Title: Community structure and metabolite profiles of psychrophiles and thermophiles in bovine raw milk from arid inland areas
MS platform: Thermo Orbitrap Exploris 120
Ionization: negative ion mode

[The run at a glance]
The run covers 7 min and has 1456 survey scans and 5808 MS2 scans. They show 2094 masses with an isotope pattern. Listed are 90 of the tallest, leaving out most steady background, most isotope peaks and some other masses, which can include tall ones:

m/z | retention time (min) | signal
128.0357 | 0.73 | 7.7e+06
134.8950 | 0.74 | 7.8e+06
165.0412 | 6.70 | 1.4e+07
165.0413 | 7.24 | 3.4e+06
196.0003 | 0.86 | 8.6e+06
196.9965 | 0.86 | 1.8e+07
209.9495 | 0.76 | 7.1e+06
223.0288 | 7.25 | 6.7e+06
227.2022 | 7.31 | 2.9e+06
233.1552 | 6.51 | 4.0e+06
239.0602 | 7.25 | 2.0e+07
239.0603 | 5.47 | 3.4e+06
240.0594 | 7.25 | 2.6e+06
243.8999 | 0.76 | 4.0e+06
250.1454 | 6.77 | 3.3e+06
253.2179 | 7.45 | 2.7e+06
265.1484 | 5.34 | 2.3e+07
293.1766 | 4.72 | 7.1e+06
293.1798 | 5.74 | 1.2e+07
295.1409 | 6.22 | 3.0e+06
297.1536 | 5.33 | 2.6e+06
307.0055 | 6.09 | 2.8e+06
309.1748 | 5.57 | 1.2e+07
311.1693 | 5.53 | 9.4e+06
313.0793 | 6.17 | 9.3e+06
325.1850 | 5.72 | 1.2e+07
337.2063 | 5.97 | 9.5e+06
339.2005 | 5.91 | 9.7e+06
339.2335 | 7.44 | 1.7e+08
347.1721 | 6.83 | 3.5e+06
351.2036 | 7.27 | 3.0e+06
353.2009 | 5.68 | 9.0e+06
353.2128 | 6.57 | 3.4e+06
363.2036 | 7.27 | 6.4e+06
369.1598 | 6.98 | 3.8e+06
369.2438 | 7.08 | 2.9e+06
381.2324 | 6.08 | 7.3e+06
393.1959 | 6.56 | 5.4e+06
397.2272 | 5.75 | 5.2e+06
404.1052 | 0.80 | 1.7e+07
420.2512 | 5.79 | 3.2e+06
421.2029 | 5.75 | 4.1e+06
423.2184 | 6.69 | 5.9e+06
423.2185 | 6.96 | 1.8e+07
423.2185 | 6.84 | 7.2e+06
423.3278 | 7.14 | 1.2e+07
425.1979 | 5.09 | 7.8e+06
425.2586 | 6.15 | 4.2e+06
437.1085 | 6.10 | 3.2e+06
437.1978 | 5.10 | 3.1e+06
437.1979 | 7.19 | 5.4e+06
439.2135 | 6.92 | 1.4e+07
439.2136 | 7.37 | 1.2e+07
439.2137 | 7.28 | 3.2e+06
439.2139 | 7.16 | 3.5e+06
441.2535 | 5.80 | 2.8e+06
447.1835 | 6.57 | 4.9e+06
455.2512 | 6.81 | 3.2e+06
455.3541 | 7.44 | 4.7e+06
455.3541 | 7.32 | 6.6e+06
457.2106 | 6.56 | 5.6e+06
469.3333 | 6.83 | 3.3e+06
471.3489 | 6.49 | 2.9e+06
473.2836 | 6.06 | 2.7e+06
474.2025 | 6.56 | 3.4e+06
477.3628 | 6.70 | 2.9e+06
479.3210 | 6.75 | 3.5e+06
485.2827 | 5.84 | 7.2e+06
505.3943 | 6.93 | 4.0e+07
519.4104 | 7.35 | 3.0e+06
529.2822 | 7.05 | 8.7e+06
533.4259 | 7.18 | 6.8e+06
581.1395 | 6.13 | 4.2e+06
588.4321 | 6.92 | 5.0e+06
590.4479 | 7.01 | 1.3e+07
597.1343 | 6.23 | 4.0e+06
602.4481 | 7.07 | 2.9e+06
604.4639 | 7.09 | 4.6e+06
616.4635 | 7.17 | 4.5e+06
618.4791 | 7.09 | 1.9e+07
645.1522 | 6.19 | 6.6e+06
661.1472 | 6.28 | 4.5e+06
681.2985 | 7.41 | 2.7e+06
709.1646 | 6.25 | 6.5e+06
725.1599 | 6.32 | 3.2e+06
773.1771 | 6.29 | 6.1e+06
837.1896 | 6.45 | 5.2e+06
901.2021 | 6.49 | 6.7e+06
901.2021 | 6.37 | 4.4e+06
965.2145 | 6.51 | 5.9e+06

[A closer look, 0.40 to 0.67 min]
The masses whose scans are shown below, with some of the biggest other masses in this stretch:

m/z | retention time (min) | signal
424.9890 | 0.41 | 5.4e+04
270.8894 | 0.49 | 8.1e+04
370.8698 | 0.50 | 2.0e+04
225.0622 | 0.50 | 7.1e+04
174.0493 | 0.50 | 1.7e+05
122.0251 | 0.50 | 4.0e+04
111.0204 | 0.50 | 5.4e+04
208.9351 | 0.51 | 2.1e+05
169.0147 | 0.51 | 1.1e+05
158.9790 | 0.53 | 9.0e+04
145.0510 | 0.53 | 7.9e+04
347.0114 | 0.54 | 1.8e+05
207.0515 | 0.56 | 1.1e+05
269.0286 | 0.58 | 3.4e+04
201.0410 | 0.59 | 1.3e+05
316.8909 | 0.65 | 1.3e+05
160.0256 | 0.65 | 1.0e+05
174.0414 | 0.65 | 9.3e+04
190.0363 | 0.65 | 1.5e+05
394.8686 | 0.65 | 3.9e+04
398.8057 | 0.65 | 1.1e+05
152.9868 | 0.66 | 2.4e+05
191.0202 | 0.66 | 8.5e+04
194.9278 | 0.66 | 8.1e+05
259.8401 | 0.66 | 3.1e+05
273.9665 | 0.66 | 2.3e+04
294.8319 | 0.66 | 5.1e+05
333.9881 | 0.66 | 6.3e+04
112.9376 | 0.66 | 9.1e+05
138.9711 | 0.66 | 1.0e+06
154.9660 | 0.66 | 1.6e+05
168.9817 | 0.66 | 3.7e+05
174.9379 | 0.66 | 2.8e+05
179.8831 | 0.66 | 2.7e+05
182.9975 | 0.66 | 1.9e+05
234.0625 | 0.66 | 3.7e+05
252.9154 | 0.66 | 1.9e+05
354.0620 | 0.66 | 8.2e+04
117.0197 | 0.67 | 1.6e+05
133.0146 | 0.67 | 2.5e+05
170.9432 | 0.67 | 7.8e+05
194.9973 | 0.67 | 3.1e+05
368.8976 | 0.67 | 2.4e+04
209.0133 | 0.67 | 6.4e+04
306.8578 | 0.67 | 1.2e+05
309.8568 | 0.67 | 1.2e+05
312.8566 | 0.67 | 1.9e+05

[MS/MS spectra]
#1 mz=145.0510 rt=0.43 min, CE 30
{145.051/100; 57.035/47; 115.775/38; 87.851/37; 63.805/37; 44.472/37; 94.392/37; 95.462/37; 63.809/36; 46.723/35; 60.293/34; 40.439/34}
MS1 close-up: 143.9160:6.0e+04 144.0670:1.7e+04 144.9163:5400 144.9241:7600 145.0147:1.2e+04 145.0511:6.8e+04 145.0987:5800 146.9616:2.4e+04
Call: Ion formula C6H9O4-; adduct and structure open. This scan alone may not settle the call. Some main peaks are unassigned, so the spectrum may be mixed.

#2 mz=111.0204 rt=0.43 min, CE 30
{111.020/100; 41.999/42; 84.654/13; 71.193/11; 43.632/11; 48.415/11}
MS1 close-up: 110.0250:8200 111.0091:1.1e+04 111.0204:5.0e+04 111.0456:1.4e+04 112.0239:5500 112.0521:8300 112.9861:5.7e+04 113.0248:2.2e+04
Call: Ion formula C4H3N2O2-; adduct and structure open. This scan alone may not settle the call.

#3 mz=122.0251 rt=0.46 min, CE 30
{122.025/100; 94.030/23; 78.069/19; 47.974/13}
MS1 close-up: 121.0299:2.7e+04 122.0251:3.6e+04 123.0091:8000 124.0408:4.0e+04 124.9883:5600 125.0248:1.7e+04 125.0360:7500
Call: Likely formula C6H5NO2 ([M-H]-, ion C6H4NO2-).

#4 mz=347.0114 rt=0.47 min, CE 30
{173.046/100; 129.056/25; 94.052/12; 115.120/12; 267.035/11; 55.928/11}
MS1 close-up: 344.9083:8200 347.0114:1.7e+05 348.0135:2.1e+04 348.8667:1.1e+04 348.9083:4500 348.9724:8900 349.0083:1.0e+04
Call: Ranked ion formulas (unconfirmed): C12H13O8P2-, score 0.26.

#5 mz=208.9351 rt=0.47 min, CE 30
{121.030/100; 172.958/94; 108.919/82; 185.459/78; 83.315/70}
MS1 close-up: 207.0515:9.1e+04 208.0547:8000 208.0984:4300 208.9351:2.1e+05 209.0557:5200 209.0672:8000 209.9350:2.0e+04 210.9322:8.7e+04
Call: Tentative composition C5H3Cl2N2OS-. This scan alone may not settle the call. Some main peaks are unassigned, so the spectrum may be mixed.

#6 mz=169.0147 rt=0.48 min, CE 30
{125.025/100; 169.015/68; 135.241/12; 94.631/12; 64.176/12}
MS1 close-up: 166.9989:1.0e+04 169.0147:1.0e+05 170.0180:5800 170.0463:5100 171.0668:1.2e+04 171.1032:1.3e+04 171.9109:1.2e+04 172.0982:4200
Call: Likely formula C7H6O5 ([M-H]-, ion C7H5O5-). This scan alone may not settle the call.
Candidates for C7H6O5 [M-H]-, with the chance of each: 31% Phloroglucinol carboxylic acid, O=C(O)c1c(O)cc(O)cc1O; 9% Gallic acid, O=C(O)c1cc(O)c(O)c(O)c1; 60% other
Peak assignments: 169.015 = precursor; 125.025 = C6H5O3- (CO2 lost)

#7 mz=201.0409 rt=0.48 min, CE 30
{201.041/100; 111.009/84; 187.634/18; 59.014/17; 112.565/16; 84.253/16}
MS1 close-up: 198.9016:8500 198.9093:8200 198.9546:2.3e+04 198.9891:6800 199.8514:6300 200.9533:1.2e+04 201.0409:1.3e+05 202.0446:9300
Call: Ion formula C8H9O6-; adduct and structure open.
Candidates for C8H10O6 [M-H]-, with the chance of each: 17% 3-ethoxycarbonylpent-2-enedioic acid, CCOC(=O)C(=CC(=O)O)CC(=O)O; 83% other
Peak assignments: 201.041 = precursor; 111.009 = C5H3O3- (C3H6O3 lost); 59.014 = C2H3O2-

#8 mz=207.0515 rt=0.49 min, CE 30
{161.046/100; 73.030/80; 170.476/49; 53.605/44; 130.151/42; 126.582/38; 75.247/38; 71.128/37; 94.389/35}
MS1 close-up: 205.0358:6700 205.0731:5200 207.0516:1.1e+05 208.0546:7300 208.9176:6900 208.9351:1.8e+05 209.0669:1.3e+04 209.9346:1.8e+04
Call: Ion formula C7H11O7-; adduct and structure open. Some main peaks are unassigned, so the spectrum may be mixed.

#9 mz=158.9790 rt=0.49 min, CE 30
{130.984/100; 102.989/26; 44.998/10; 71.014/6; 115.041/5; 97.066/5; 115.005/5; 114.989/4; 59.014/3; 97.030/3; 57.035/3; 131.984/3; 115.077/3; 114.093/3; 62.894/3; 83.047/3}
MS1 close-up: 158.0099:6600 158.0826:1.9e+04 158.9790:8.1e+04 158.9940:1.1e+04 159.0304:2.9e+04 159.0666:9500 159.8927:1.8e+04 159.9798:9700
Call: Likely magnesium adduct ion: MgC3H3O6-.

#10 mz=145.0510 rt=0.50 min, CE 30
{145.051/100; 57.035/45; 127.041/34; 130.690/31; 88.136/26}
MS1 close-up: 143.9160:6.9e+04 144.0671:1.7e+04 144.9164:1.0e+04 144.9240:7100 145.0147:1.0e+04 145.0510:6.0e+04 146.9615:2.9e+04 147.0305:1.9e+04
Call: Ion formula C6H9O4-; adduct and structure open.
Peak assignments: 145.051 = precursor; 127.041 = C6H7O3- (H2O lost); 57.035 = C3H5O- (C3H4O3 lost)

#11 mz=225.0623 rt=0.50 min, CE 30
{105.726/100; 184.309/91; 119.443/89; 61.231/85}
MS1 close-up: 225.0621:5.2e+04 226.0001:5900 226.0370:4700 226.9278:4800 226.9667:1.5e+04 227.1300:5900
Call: Ion formula C7H13O8-; adduct and structure open. This scan alone may not settle the call. Some main peaks are unassigned, so the spectrum may be mixed.

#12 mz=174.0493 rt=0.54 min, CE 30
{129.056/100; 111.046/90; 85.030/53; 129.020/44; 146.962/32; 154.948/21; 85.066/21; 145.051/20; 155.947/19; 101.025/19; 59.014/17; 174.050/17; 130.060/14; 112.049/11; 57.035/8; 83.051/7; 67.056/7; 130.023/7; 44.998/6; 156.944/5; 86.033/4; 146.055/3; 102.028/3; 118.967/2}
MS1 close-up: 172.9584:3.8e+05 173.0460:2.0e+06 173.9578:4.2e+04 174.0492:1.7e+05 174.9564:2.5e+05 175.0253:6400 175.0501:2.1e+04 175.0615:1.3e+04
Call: Likely formula C7H10O5 ([M-H]-, ion C7H9O5-). What was isolated is the M+1 isotope of that ion.

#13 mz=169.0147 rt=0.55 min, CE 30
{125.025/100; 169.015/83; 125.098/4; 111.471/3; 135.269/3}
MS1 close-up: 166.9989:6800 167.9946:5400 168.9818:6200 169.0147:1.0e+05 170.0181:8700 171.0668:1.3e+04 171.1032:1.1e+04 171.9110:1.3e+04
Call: Likely formula C7H6O5 ([M-H]-, ion C7H5O5-).
Peak assignments: 169.015 = precursor; 125.025 = C6H5O3- (CO2 lost)

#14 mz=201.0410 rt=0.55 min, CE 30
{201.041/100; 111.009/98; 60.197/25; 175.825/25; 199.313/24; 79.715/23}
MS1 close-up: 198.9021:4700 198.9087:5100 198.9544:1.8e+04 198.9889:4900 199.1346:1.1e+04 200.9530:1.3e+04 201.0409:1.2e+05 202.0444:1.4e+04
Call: Ion formula C8H9O6-; adduct and structure open. This scan alone may not settle the call.
Candidates for C8H10O6 [M-H]-, with the chance of each: 6% ethyl 5-(dioxiran-3-yl)-3,5-dioxopentanoate, CCOC(=O)CC(=O)CC(=O)C1OO1; 4% Ethyl aconitate, CCOC(=O)C=C(CC(=O)O)C(=O)O; 90% other
Peak assignments: 201.041 = precursor; 111.009 = C5H3O3- (C3H6O3 lost)

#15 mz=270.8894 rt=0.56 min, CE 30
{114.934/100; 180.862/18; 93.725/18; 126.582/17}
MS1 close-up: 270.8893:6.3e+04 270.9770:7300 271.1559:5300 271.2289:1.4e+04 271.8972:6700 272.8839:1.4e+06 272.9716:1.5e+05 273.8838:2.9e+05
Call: Likely inorganic or metal-containing ion. This scan alone may not settle the call.

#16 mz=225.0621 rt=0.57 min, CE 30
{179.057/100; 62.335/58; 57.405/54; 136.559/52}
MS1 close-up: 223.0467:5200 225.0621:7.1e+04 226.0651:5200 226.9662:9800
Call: Ion formula C7H13O8-; adduct and structure open. This scan alone may not settle the call. Some main peaks are unassigned, so the spectrum may be mixed.

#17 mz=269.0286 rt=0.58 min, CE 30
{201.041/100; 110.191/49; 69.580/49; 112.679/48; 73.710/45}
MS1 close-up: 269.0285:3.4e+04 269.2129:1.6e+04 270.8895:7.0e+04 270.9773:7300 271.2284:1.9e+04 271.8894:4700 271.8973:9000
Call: Ion formula C9H10NaO8-; adduct and structure open. This ion alone may not settle the call.

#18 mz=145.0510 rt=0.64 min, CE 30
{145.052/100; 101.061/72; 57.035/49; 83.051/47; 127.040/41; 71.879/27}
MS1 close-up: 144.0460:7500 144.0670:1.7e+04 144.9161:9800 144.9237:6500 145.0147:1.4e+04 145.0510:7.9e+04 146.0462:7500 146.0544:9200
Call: Ion formula C6H9O4-; adduct and structure open.
Peak assignments: 145.052 = precursor; 127.040 = C6H7O3- (H2O lost); 101.061 = C5H9O2- (CO2 lost); 83.051 = C5H7O- (CH2O3 lost); 57.035 = C3H5O- (C3H4O3 lost)

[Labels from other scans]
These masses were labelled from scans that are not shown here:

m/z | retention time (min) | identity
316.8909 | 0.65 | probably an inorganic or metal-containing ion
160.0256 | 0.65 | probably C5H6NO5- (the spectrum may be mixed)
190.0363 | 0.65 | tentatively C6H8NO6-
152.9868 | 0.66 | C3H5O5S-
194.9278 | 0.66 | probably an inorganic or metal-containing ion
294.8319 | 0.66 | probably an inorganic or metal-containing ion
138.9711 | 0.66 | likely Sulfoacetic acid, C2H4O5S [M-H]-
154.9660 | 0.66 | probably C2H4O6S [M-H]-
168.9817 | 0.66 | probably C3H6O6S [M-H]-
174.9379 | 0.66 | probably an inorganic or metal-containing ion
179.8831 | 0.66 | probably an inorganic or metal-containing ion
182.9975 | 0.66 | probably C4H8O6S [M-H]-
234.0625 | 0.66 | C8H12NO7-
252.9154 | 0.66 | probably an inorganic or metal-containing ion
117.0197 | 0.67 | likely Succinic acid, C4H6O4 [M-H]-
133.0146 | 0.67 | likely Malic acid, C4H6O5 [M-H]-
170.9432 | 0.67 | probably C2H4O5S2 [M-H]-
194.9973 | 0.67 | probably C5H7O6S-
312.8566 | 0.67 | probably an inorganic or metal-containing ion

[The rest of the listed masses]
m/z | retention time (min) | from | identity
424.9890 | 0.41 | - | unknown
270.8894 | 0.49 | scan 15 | probably an inorganic or metal-containing ion
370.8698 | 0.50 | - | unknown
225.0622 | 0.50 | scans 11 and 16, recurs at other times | probably C7H13O8- (the spectrum may be mixed) (perhaps background, or a peak's tail)
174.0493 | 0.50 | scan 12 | perhaps an isotope peak of C7H9O5-
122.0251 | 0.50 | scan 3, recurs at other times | probably C6H5NO2 [M-H]- (perhaps background, or a peak's tail)
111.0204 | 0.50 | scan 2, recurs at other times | probably C4H3N2O2- (perhaps background, or a peak's tail)
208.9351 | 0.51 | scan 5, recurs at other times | tentatively C5H3Cl2N2OS- (the spectrum may be mixed) (perhaps background, or a peak's tail)
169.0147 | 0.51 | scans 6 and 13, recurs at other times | probably C7H6O5 [M-H]- (perhaps background, or a peak's tail)
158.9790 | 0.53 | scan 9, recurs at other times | probably a magnesium adduct ion (perhaps background, or a peak's tail)
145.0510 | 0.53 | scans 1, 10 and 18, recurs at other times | probably C6H9O4- (the spectrum may be mixed) (perhaps background, or a peak's tail)
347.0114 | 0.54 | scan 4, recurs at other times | unknown (perhaps background, or a peak's tail)
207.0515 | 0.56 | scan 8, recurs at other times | probably C7H11O7- (the spectrum may be mixed) (perhaps background, or a peak's tail)
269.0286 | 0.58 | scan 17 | probably C9H10NaO8-
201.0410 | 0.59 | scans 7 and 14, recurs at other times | C8H9O6- (perhaps background, or a peak's tail)
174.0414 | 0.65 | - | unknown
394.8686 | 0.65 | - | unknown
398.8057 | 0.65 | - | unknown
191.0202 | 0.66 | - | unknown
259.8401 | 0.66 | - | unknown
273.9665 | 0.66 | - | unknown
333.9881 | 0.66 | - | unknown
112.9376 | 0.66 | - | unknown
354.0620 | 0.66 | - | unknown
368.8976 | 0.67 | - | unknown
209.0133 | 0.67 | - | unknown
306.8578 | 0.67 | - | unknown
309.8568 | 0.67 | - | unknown